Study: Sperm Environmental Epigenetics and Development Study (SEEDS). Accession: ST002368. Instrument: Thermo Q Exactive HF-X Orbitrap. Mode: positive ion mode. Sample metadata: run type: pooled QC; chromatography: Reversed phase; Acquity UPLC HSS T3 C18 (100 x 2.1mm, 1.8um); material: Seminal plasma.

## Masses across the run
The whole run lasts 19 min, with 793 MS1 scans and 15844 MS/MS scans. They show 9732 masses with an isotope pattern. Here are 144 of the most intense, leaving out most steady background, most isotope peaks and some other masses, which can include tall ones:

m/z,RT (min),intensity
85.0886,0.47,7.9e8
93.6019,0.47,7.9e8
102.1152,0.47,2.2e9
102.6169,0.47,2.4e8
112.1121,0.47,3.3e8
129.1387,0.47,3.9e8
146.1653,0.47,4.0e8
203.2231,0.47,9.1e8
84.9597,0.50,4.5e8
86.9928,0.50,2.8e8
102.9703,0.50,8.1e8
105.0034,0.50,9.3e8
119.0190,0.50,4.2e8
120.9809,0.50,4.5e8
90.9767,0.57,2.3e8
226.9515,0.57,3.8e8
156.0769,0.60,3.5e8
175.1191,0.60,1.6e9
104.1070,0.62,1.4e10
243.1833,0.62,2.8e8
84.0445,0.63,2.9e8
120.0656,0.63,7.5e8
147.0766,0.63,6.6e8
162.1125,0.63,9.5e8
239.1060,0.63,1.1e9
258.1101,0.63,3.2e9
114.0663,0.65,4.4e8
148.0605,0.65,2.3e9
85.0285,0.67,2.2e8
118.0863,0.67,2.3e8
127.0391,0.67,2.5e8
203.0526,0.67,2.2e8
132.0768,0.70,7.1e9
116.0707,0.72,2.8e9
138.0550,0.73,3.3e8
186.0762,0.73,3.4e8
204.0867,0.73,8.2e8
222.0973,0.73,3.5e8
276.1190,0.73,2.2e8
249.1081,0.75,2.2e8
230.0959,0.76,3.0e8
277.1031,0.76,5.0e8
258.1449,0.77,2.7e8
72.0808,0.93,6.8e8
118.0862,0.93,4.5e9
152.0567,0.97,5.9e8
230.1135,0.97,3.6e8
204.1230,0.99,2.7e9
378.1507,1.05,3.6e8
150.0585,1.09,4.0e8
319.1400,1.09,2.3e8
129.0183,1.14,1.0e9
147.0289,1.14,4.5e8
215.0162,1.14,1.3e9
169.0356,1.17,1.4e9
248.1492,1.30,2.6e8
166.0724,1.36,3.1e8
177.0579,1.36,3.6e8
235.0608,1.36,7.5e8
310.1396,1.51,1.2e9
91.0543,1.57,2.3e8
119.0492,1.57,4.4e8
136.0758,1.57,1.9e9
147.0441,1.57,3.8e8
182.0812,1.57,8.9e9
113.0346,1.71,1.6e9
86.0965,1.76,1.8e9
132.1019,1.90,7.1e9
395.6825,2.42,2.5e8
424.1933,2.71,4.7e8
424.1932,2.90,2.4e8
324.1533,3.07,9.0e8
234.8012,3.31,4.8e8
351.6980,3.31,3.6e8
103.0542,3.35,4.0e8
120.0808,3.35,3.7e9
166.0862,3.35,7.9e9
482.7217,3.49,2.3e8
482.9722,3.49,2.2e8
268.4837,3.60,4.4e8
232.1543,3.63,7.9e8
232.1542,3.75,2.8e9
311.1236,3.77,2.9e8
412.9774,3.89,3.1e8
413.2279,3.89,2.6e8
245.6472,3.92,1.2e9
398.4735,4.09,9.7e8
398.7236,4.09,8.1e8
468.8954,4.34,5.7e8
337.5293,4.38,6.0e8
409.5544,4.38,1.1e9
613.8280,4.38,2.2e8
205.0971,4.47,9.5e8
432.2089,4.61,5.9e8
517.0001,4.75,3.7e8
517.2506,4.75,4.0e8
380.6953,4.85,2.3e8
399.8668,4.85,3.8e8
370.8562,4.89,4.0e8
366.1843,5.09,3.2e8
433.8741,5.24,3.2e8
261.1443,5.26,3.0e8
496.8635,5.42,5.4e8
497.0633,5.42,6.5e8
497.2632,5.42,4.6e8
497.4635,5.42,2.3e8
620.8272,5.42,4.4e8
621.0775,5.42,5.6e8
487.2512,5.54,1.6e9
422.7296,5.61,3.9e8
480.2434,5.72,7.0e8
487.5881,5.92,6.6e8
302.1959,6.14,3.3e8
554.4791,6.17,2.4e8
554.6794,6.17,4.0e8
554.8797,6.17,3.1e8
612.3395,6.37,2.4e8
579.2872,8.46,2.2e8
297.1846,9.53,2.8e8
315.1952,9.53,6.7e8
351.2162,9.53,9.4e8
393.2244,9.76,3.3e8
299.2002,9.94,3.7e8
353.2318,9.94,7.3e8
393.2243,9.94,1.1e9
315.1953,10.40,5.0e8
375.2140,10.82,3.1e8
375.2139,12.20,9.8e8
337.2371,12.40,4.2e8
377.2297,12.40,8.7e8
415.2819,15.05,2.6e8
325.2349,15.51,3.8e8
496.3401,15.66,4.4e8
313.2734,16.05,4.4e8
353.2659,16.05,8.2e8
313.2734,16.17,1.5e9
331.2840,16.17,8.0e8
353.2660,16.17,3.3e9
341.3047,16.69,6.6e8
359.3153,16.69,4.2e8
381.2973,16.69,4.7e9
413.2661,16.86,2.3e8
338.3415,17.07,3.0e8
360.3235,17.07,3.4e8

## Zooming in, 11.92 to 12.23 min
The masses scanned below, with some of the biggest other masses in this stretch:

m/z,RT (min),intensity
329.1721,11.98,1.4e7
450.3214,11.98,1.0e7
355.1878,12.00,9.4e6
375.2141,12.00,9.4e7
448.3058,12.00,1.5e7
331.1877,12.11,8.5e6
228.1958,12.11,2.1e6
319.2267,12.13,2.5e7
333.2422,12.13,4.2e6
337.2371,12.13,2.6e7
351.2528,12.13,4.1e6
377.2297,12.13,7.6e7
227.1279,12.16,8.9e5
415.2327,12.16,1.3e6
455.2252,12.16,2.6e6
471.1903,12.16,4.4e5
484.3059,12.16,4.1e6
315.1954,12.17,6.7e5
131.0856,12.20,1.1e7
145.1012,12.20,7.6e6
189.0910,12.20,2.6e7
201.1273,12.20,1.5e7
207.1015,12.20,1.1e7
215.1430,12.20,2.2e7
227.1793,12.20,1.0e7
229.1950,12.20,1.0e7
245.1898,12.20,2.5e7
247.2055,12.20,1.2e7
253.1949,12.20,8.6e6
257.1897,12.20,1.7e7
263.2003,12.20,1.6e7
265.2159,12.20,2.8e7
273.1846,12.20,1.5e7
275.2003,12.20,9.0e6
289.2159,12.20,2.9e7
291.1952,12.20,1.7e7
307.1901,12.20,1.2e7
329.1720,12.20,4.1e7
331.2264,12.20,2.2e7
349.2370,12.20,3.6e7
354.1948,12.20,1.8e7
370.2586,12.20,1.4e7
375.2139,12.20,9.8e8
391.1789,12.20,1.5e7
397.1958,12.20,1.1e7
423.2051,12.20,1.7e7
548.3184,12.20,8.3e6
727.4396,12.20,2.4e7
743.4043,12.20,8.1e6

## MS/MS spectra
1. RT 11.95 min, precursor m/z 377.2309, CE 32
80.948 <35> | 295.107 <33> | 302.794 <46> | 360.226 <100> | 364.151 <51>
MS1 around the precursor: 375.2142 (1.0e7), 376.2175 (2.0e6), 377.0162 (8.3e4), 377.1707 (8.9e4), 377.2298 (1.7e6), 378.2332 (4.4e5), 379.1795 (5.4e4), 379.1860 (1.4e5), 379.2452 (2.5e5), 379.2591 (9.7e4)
Composition C20H34NaO5+; not identified further. This scan alone may not settle the call. Much of the strong signal is not assigned to this ion.

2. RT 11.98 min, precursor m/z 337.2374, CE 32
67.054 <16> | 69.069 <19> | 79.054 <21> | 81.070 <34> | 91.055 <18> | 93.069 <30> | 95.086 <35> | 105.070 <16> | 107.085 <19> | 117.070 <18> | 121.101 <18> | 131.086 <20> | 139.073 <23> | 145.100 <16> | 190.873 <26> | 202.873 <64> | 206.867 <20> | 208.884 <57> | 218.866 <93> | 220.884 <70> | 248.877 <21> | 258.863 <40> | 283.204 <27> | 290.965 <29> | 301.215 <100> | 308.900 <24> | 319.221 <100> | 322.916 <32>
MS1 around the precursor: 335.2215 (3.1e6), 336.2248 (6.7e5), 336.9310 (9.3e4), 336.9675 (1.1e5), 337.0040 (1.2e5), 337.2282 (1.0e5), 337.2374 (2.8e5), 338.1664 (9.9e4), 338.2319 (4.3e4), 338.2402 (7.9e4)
Ion formula probably C20H33O4+. This scan alone may not settle the call. Much of the strong signal is not assigned to this ion. The spectrum may be mixed.

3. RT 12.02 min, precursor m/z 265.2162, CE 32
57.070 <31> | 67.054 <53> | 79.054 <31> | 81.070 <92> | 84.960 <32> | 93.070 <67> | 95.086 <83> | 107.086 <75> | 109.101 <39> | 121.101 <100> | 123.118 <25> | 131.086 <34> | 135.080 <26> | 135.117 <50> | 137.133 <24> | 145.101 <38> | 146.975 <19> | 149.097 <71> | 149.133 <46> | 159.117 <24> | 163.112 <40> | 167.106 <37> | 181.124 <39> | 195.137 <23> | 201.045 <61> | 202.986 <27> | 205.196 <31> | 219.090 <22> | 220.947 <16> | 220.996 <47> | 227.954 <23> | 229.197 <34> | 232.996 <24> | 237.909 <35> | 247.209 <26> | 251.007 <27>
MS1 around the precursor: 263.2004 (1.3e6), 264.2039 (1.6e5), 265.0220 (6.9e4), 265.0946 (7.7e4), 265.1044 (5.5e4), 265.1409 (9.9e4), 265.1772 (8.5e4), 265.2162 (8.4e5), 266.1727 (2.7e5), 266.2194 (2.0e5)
Formula candidates: C17H29O2+ 0.83. If C17H29O2+: fragment formulas: 205.196 C15H25+, 195.137 C12H19O2+, 167.106 C10H15O2+, 163.112 C11H15O+, 149.133 C11H17+, 149.097 C10H13O+, 145.101 C11H13+, 137.133 C10H17+, 135.117 C10H15+, 135.080 C9H11O+, 131.086 C10H11+, 123.118 C9H15+, 121.101 C9H13+, 109.101 C8H13+, 107.086 C8H11+, 95.086 C7H11+, 93.070 C7H9+, 81.070 C6H9+, 79.054 C6H7+, 67.054 C5H7+, 57.070 C4H9+. Mass differences fit C2H4O2 to 205.196.

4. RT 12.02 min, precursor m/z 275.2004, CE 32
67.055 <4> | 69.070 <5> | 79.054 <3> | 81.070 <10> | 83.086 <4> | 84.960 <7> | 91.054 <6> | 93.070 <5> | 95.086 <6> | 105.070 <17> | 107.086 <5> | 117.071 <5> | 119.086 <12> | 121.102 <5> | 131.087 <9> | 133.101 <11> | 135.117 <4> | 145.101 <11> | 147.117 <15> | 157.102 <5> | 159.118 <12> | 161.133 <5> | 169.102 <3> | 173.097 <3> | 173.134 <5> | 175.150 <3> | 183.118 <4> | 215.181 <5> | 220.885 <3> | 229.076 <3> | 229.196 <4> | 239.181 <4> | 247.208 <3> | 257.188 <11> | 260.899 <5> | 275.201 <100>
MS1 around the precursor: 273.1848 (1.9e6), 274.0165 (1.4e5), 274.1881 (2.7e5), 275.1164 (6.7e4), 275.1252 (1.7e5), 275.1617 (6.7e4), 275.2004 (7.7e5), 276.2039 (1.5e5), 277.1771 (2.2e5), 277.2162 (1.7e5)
Composition C18H27O2+; not identified further. Class: Fatty Acyls.
Peak assignments:
  275.201 precursor
  173.134 C13H17+
  161.133 C12H17+
  147.117 C11H15+
  145.101 C11H13+
  135.117 C10H15+
  133.101 C10H13+
  121.102 C9H13+
  119.086 C9H11+
  117.071 C9H9+
  107.086 C8H11+
  105.070 C8H9+
  95.086 C7H11+
  93.070 C7H9+
  91.054 C7H7+
  83.086 C6H11+
  81.070 C6H9+
  79.054 C6H7+
  69.070 C5H9+
  67.055 C5H7+

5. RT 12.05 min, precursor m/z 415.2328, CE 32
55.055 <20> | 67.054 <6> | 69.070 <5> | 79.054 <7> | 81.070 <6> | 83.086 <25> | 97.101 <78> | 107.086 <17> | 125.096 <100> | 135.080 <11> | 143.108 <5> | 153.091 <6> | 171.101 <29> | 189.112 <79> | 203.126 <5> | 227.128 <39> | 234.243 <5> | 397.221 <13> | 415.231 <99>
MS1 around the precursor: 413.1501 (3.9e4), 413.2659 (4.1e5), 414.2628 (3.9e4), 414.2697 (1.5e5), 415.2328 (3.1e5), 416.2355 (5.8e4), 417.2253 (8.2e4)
Composition C21H35O8+; not identified further.
Peak assignments:
  415.231 precursor
  397.221 C21H33O7+ (H2O lost)
  227.128 C12H19O4+
  189.112 C9H17O4+
  171.101 C9H15O3+
  153.091 C9H13O2+
  135.080 C9H11O+
  125.096 C8H13O+
  107.086 C8H11+
  97.101 C7H13+
  83.086 C6H11+
  81.070 C6H9+
  79.054 C6H7+
  69.070 C5H9+
  67.054 C5H7+
  55.055 C4H7+

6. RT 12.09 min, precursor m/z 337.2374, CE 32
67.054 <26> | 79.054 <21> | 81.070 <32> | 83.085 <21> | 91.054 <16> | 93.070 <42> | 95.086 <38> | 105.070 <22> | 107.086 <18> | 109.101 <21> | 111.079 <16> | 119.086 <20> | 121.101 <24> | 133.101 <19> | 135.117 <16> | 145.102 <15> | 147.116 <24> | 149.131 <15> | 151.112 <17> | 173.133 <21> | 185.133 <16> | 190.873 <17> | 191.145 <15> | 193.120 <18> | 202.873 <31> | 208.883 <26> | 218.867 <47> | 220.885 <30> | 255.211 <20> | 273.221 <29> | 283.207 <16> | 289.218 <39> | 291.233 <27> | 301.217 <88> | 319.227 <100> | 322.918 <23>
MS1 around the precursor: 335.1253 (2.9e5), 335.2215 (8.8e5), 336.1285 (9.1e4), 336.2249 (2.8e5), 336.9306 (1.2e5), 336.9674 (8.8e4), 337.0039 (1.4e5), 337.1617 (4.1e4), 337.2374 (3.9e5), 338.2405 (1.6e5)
Composition C20H33O4+; not identified further.
Peak assignments:
  319.227 C20H31O3+ (H2O lost)
  301.217 C20H29O2+ (2 H2O lost)
  291.233 C19H31O2+ (CH2O2 lost)
  283.207 C20H27O+ (3 H2O lost)
  273.221 C19H29O+ (CH2O2 + H2O lost)
  255.211 C19H27+
  185.133 C14H17+
  173.133 C13H17+
  151.112 C10H15O+
  147.116 C11H15+
  145.102 C11H13+
  135.117 C10H15+
  133.101 C10H13+
  121.101 C9H13+
  119.086 C9H11+
  109.101 C8H13+
  107.086 C8H11+
  105.070 C8H9+
  95.086 C7H11+
  93.070 C7H9+
  91.054 C7H7+
  83.085 C6H11+
  81.070 C6H9+
  79.054 C6H7+
  67.054 C5H7+

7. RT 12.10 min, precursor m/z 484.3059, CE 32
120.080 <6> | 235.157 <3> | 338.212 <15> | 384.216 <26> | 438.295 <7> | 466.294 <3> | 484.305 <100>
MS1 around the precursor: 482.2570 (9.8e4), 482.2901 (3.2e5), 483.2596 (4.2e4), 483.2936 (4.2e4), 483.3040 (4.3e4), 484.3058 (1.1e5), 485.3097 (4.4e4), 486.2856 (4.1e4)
Ion formula probably C29H42NO5+.
Peak assignments:
  484.305 precursor
  384.216 C23H30NO4+
  338.212 C22H28NO2+
  235.157 C14H21NO2+•
  120.080 C8H10N+

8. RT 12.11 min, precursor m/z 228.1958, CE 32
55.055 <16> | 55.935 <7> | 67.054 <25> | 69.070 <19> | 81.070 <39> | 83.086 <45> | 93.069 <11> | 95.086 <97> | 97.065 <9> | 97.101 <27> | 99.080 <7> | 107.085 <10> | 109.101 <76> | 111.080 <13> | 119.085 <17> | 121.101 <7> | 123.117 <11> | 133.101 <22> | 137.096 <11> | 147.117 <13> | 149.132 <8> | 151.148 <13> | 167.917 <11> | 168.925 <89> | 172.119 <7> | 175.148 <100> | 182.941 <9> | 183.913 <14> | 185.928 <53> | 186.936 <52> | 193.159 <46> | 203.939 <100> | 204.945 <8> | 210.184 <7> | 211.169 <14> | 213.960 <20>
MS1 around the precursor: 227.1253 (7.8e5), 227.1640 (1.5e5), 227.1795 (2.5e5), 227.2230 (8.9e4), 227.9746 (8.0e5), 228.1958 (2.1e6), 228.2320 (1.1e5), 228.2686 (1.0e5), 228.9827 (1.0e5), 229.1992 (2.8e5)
Composition C13H26NO2+; not identified further.
Peak assignments:
  211.169 C13H23O2+ (NH3 lost)
  193.159 C13H21O+ (H2O + NH3 lost)
  175.148 C13H19+ (2 H2O + NH3 lost)
  151.148 C11H19+ (C2H7NO2 lost)
  149.132 C11H17+
  147.117 C11H15+
  133.101 C10H13+
  123.117 C9H15+
  121.101 C9H13+
  119.085 C9H11+
  111.080 C7H11O+
  109.101 C8H13+
  107.085 C8H11+
  99.080 C6H11O+
  97.101 C7H13+
  97.065 C6H9O+
  95.086 C7H11+
  93.069 C7H9+
  83.086 C6H11+
  81.070 C6H9+
  69.070 C5H9+
  67.054 C5H7+
  55.055 C4H7+

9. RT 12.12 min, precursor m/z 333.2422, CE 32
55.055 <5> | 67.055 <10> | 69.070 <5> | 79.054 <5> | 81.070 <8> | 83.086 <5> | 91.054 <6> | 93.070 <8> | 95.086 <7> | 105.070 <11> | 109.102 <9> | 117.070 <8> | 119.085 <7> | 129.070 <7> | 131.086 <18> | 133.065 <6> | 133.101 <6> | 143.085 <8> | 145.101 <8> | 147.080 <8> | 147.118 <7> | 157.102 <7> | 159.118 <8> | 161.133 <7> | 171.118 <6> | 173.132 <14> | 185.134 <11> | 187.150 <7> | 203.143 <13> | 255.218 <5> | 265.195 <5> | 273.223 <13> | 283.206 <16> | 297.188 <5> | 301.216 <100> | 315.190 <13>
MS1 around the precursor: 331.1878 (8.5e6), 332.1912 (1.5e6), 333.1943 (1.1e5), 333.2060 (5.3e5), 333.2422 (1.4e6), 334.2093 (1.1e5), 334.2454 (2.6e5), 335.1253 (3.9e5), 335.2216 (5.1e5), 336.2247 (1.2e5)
Level 3: related to the [M+H-H2O]+ ion of Prostaglandin A1, CCCCCC(O)C=CC1C=CC(=O)C1CCCCCCC(=O)O, with +CH2 (+14.0157 Da). That gives C21H33O3+. Reads as one more CH2 (methylated form or homolog). The formula is firmer than the structure.
Peak assignments:
  301.216 C20H29O2+ (CH4O lost)
  283.206 C20H27O+
  203.143 C14H19O+
  173.132 C13H17+
  171.118 C13H15+
  161.133 C12H17+
  159.118 C12H15+
  157.102 C12H13+
  147.118 C11H15+
  147.080 C10H11O+
  145.101 C11H13+
  143.085 C11H11+
  133.101 C10H13+
  133.065 C9H9O+
  131.086 C10H11+
  129.070 C10H9+
  119.085 C9H11+
  117.070 C9H9+
  109.102 C8H13+
  105.070 C8H9+
  95.086 C7H11+
  93.070 C7H9+
  91.054 C7H7+
  83.086 C6H11+
  81.070 C6H9+
  79.054 C6H7+
  69.070 C5H9+
  67.055 C5H7+
  55.055 C4H7+

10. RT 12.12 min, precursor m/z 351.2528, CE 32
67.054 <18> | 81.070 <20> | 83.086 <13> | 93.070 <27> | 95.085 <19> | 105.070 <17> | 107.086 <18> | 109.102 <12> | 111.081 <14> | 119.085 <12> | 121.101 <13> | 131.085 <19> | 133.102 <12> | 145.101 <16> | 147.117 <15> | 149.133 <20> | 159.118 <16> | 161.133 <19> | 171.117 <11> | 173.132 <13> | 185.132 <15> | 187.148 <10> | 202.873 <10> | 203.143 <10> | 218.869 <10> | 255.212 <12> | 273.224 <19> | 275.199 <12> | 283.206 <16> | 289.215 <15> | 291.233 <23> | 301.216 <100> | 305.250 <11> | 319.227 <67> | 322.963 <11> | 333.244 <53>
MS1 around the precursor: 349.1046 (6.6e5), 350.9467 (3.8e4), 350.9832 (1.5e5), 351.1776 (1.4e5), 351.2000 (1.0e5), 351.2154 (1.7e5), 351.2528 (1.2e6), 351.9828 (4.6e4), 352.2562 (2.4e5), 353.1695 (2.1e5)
Composition C21H35O4+; not identified further.
Peak assignments:
  319.227 C20H31O3+ (CH4O lost)
  301.216 C20H29O2+
  283.206 C20H27O+
  255.212 C19H27+
  203.143 C14H19O+
  187.148 C14H19+
  185.132 C14H17+
  173.132 C13H17+
  171.117 C13H15+
  161.133 C12H17+
  149.133 C11H17+
  147.117 C11H15+
  145.101 C11H13+
  131.085 C10H11+
  121.101 C9H13+
  119.085 C9H11+
  111.081 C7H11O+
  109.102 C8H13+
  107.086 C8H11+
  105.070 C8H9+
  95.085 C7H11+
  93.070 C7H9+
  83.086 C6H11+
  81.070 C6H9+
  67.054 C5H7+

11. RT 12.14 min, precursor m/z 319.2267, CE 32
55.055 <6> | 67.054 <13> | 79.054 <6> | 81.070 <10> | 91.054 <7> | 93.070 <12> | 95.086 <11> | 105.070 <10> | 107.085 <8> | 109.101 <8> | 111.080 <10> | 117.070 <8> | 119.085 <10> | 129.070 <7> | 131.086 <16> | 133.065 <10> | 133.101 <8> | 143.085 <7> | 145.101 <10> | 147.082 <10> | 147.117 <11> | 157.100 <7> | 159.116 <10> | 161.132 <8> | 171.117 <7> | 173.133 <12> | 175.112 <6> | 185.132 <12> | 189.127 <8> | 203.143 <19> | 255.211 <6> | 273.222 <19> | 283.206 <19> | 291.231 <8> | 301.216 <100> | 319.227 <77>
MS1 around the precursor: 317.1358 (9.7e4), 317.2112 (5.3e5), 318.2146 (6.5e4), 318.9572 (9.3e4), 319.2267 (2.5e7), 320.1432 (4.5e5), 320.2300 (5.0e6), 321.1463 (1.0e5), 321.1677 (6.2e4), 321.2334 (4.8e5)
Composition C20H31O3+; not identified further.
Peak assignments:
  319.227 precursor
  301.216 C20H29O2+ (H2O lost)
  291.231 C19H31O2+ (CO lost)
  283.206 C20H27O+ (2 H2O lost)
  273.222 C19H29O+ (CH2O2 lost)
  255.211 C19H27+ (CH2O2 + H2O lost)
  203.143 C14H19O+
  189.127 C13H17O+
  185.132 C14H17+
  175.112 C12H15O+
  173.133 C13H17+
  171.117 C13H15+
  161.132 C12H17+
  159.116 C12H15+
  157.100 C12H13+
  147.117 C11H15+
  145.101 C11H13+
  143.085 C11H11+
  133.101 C10H13+
  133.065 C9H9O+
  131.086 C10H11+
  129.070 C10H9+
  119.085 C9H11+
  117.070 C9H9+
  111.080 C7H11O+
  109.101 C8H13+
  107.085 C8H11+
  105.070 C8H9+
  95.086 C7H11+
  93.070 C7H9+
  91.054 C7H7+
  81.070 C6H9+
  79.054 C6H7+
  67.054 C5H7+
  55.055 C4H7+

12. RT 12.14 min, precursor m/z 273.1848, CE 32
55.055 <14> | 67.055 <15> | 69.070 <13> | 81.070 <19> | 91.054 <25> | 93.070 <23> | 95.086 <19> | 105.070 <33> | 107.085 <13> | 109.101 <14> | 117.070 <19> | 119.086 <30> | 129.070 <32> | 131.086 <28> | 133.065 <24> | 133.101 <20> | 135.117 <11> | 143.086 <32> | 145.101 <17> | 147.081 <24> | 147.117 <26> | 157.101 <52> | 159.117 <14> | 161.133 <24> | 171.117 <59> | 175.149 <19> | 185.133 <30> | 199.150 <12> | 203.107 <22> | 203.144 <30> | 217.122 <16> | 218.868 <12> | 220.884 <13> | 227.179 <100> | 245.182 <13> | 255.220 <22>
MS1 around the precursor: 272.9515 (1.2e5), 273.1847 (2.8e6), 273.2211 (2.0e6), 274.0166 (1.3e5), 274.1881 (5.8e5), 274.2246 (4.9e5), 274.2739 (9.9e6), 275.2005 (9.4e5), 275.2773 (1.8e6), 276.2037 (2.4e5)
Composition C18H25O2+; not identified further. May be an in-source fragment.
Peak assignments:
  227.179 C17H23+ (CH2O2 lost)
  217.122 C14H17O2+ (C4H8 lost)
  203.144 C14H19O+ (C4H6O lost)
  203.107 C13H15O2+ (C5H10 lost)
  185.133 C14H17+ (C4H8O2 lost)
  175.149 C13H19+ (C5H6O2 lost)
  171.117 C13H15+
  161.133 C12H17+
  159.117 C12H15+
  157.101 C12H13+
  147.117 C11H15+
  147.081 C10H11O+
  145.101 C11H13+
  143.086 C11H11+
  135.117 C10H15+
  133.101 C10H13+
  133.065 C9H9O+
  131.086 C10H11+
  129.070 C10H9+
  119.086 C9H11+
  117.070 C9H9+
  109.101 C8H13+
  107.085 C8H11+
  105.070 C8H9+
  95.086 C7H11+
  93.070 C7H9+
  91.054 C7H7+
  81.070 C6H9+
  69.070 C5H9+
  67.055 C5H7+
  55.055 C4H7+

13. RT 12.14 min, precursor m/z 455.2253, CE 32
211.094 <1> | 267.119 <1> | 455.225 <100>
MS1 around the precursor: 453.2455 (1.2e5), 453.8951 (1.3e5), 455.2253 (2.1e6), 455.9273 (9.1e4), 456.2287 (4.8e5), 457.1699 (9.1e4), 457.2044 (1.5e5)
Ion formula probably C21H36NaO9+. This scan alone may not settle the call.
Peak assignments:
  455.225 precursor
  211.094 C9H16NaO4+

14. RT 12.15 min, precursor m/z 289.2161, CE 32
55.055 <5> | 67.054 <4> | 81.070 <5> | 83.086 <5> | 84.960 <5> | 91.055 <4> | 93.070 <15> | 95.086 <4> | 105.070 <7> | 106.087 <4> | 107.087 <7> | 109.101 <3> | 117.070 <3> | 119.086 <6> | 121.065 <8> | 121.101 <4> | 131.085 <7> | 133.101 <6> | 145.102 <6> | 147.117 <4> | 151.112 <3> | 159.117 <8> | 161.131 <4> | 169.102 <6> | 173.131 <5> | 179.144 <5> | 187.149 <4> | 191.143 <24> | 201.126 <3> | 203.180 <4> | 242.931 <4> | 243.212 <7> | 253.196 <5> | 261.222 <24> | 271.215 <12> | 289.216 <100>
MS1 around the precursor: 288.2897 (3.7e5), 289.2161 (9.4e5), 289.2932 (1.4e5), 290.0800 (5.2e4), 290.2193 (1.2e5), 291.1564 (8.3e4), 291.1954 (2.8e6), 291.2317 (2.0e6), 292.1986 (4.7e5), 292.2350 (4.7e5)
Composition C19H29O2+; not identified further. May be an in-source fragment.
Peak assignments:
  289.216 precursor
  261.222 C18H29O+ (CO lost)
  253.196 C19H25+ (2 H2O lost)
  203.180 C15H23+ (C4H6O2 lost)
  191.143 C13H19O+ (C6H10O lost)
  187.149 C14H19+
  179.144 C12H19O+
  159.117 C12H15+
  151.112 C10H15O+
  147.117 C11H15+
  145.102 C11H13+
  133.101 C10H13+
  131.085 C10H11+
  121.101 C9H13+
  121.065 C8H9O+
  119.086 C9H11+
  117.070 C9H9+
  109.101 C8H13+
  107.087 C8H11+
  105.070 C8H9+
  95.086 C7H11+
  93.070 C7H9+
  91.055 C7H7+
  83.086 C6H11+
  81.070 C6H9+
  67.054 C5H7+
  55.055 C4H7+

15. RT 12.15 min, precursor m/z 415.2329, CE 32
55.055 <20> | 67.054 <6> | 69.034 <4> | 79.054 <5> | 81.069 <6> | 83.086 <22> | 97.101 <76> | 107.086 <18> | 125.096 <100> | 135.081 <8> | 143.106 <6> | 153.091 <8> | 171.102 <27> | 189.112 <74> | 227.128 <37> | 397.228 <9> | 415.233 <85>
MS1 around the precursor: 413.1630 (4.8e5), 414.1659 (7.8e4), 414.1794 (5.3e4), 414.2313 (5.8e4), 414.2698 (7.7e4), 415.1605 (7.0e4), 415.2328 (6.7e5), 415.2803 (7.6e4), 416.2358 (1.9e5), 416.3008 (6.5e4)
Composition C21H35O8+; not identified further.
Peak assignments:
  415.233 precursor
  227.128 C12H19O4+
  189.112 C9H17O4+
  171.102 C9H15O3+
  153.091 C9H13O2+
  143.106 C8H15O2+
  135.081 C9H11O+
  125.096 C8H13O+
  107.086 C8H11+
  97.101 C7H13+
  83.086 C6H11+
  81.069 C6H9+
  79.054 C6H7+
  69.034 C4H5O+
  67.054 C5H7+
  55.055 C4H7+

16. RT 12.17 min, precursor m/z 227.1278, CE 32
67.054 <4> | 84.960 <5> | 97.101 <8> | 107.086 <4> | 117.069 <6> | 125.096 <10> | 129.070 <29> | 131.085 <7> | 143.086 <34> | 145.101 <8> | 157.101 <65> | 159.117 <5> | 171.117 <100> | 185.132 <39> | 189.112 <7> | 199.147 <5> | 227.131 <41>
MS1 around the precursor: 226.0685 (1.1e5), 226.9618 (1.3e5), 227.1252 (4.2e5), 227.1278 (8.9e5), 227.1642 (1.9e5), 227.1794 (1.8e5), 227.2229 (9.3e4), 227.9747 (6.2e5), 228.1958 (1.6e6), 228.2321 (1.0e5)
Comes out with scan 5, which has this ion among its fragments, so it may be a piece broken off in the ion source. From this scan alone: Ion formula probably C12H19O4+. The call may need more than this one scan. The spectrum may be mixed.

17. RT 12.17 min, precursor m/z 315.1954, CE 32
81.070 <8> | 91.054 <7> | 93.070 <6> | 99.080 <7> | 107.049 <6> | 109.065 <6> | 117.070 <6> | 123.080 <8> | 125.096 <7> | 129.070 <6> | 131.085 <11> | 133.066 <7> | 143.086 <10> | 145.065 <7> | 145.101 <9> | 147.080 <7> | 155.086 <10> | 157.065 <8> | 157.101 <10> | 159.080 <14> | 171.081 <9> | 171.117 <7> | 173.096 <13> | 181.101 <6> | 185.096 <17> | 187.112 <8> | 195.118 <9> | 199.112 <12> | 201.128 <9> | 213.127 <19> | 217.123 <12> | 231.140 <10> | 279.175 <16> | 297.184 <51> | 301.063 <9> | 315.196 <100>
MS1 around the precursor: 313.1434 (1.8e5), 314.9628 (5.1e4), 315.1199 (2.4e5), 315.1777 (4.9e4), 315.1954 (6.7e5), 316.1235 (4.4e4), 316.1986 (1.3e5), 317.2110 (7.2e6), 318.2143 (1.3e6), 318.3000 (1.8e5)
Composition C20H27O3+; not identified further. May be an in-source fragment.
Peak assignments:
  315.196 precursor
  297.184 C20H25O2+ (H2O lost)
  279.175 C20H23O+ (2 H2O lost)
  217.123 C14H17O2+ (C6H10O lost)
  201.128 C14H17O+
  199.112 C14H15O+
  187.112 C13H15O+
  185.096 C13H13O+
  181.101 C14H13+
  173.096 C12H13O+
  171.117 C13H15+
  171.081 C12H11O+
  159.080 C11H11O+
  157.101 C12H13+
  157.065 C11H9O+
  155.086 C12H11+
  147.080 C10H11O+
  145.101 C11H13+
  145.065 C10H9O+
  143.086 C11H11+
  131.085 C10H11+
  129.070 C10H9+
  125.096 C8H13O+
  123.080 C8H11O+
  117.070 C9H9+
  109.065 C7H9O+
  107.049 C7H7O+
  99.080 C6H11O+
  93.070 C7H9+
  91.054 C7H7+
  81.070 C6H9+

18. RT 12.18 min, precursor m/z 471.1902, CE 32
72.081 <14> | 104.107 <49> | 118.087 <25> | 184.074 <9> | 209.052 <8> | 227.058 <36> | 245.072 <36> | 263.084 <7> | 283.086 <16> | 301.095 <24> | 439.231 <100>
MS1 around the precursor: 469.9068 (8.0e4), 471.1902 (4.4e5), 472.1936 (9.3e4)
Small ions: 118.087 C5H12NO2+, 104.107 C5H14NO+, 72.081 C4H10N+. Often a marker: 104.107 (choline); isomers are possible.

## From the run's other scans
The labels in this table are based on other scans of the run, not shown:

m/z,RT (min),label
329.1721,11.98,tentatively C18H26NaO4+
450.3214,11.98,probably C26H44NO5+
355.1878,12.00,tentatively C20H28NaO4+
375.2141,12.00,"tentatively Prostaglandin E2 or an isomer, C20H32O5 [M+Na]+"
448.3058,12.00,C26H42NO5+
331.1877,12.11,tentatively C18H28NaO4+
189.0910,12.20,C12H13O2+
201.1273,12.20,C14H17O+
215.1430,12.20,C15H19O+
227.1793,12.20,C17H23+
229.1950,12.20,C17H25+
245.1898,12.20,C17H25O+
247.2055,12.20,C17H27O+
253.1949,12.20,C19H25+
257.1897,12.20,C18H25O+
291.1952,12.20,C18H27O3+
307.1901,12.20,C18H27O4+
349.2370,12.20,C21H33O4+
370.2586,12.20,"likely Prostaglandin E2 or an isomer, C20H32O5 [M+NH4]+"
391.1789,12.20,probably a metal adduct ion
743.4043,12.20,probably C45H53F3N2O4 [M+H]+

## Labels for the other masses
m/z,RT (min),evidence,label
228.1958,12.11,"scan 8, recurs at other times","C13H26NO2+ (perhaps background, or a peak's tail)"
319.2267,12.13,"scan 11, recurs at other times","C20H31O3+ (perhaps background, or a peak's tail)"
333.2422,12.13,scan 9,C21H33O3+
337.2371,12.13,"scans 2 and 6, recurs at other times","tentatively C20H33O4+ (the spectrum may be mixed) (perhaps background, or a peak's tail)"
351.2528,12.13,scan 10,C21H35O4+
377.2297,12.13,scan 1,probably C20H34NaO5+ (the spectrum may be mixed)
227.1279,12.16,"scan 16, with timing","C12H19O4+, probably an in-source fragment of the molecule that gives 415.2327 (C21H35O8+)"
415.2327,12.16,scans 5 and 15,C21H35O8+
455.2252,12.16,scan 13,tentatively C21H36NaO9+
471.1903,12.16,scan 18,unassigned
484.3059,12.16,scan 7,tentatively C29H42NO5+
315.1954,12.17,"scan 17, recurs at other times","C20H27O3+ (perhaps background, or a peak's tail)"
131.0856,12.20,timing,probably an in-source fragment of the molecule that gives 289.2159 (C19H29O2+)
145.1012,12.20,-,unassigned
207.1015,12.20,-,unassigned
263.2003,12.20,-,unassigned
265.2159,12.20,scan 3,unassigned
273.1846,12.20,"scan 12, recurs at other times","C18H25O2+ (perhaps background, or a peak's tail)"
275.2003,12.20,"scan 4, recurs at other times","C18H27O2+ (perhaps background, or a peak's tail)"
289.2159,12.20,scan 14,C19H29O2+
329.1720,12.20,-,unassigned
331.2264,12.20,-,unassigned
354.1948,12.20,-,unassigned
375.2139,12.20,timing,probably [M+Na]+ of the molecule that gives 370.2586 (likely Prostaglandin E2 or an isomer)
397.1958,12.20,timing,probably [M+2Na-H]+ of the molecule that gives 370.2586 (likely Prostaglandin E2 or an isomer)
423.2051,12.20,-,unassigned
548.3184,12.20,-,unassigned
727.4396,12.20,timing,probably [2M+Na]+ of the molecule that gives 370.2586 (likely Prostaglandin E2 or an isomer)

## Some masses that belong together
- At 12.20 min, 4 masses probably come from one molecule, likely Prostaglandin E2 or an isomer (C20H32O5): 370.2586 [M+NH4]+, 375.2139 [M+Na]+, 397.1958 [M+2Na-H]+ and 727.4396 [2M+Na]+.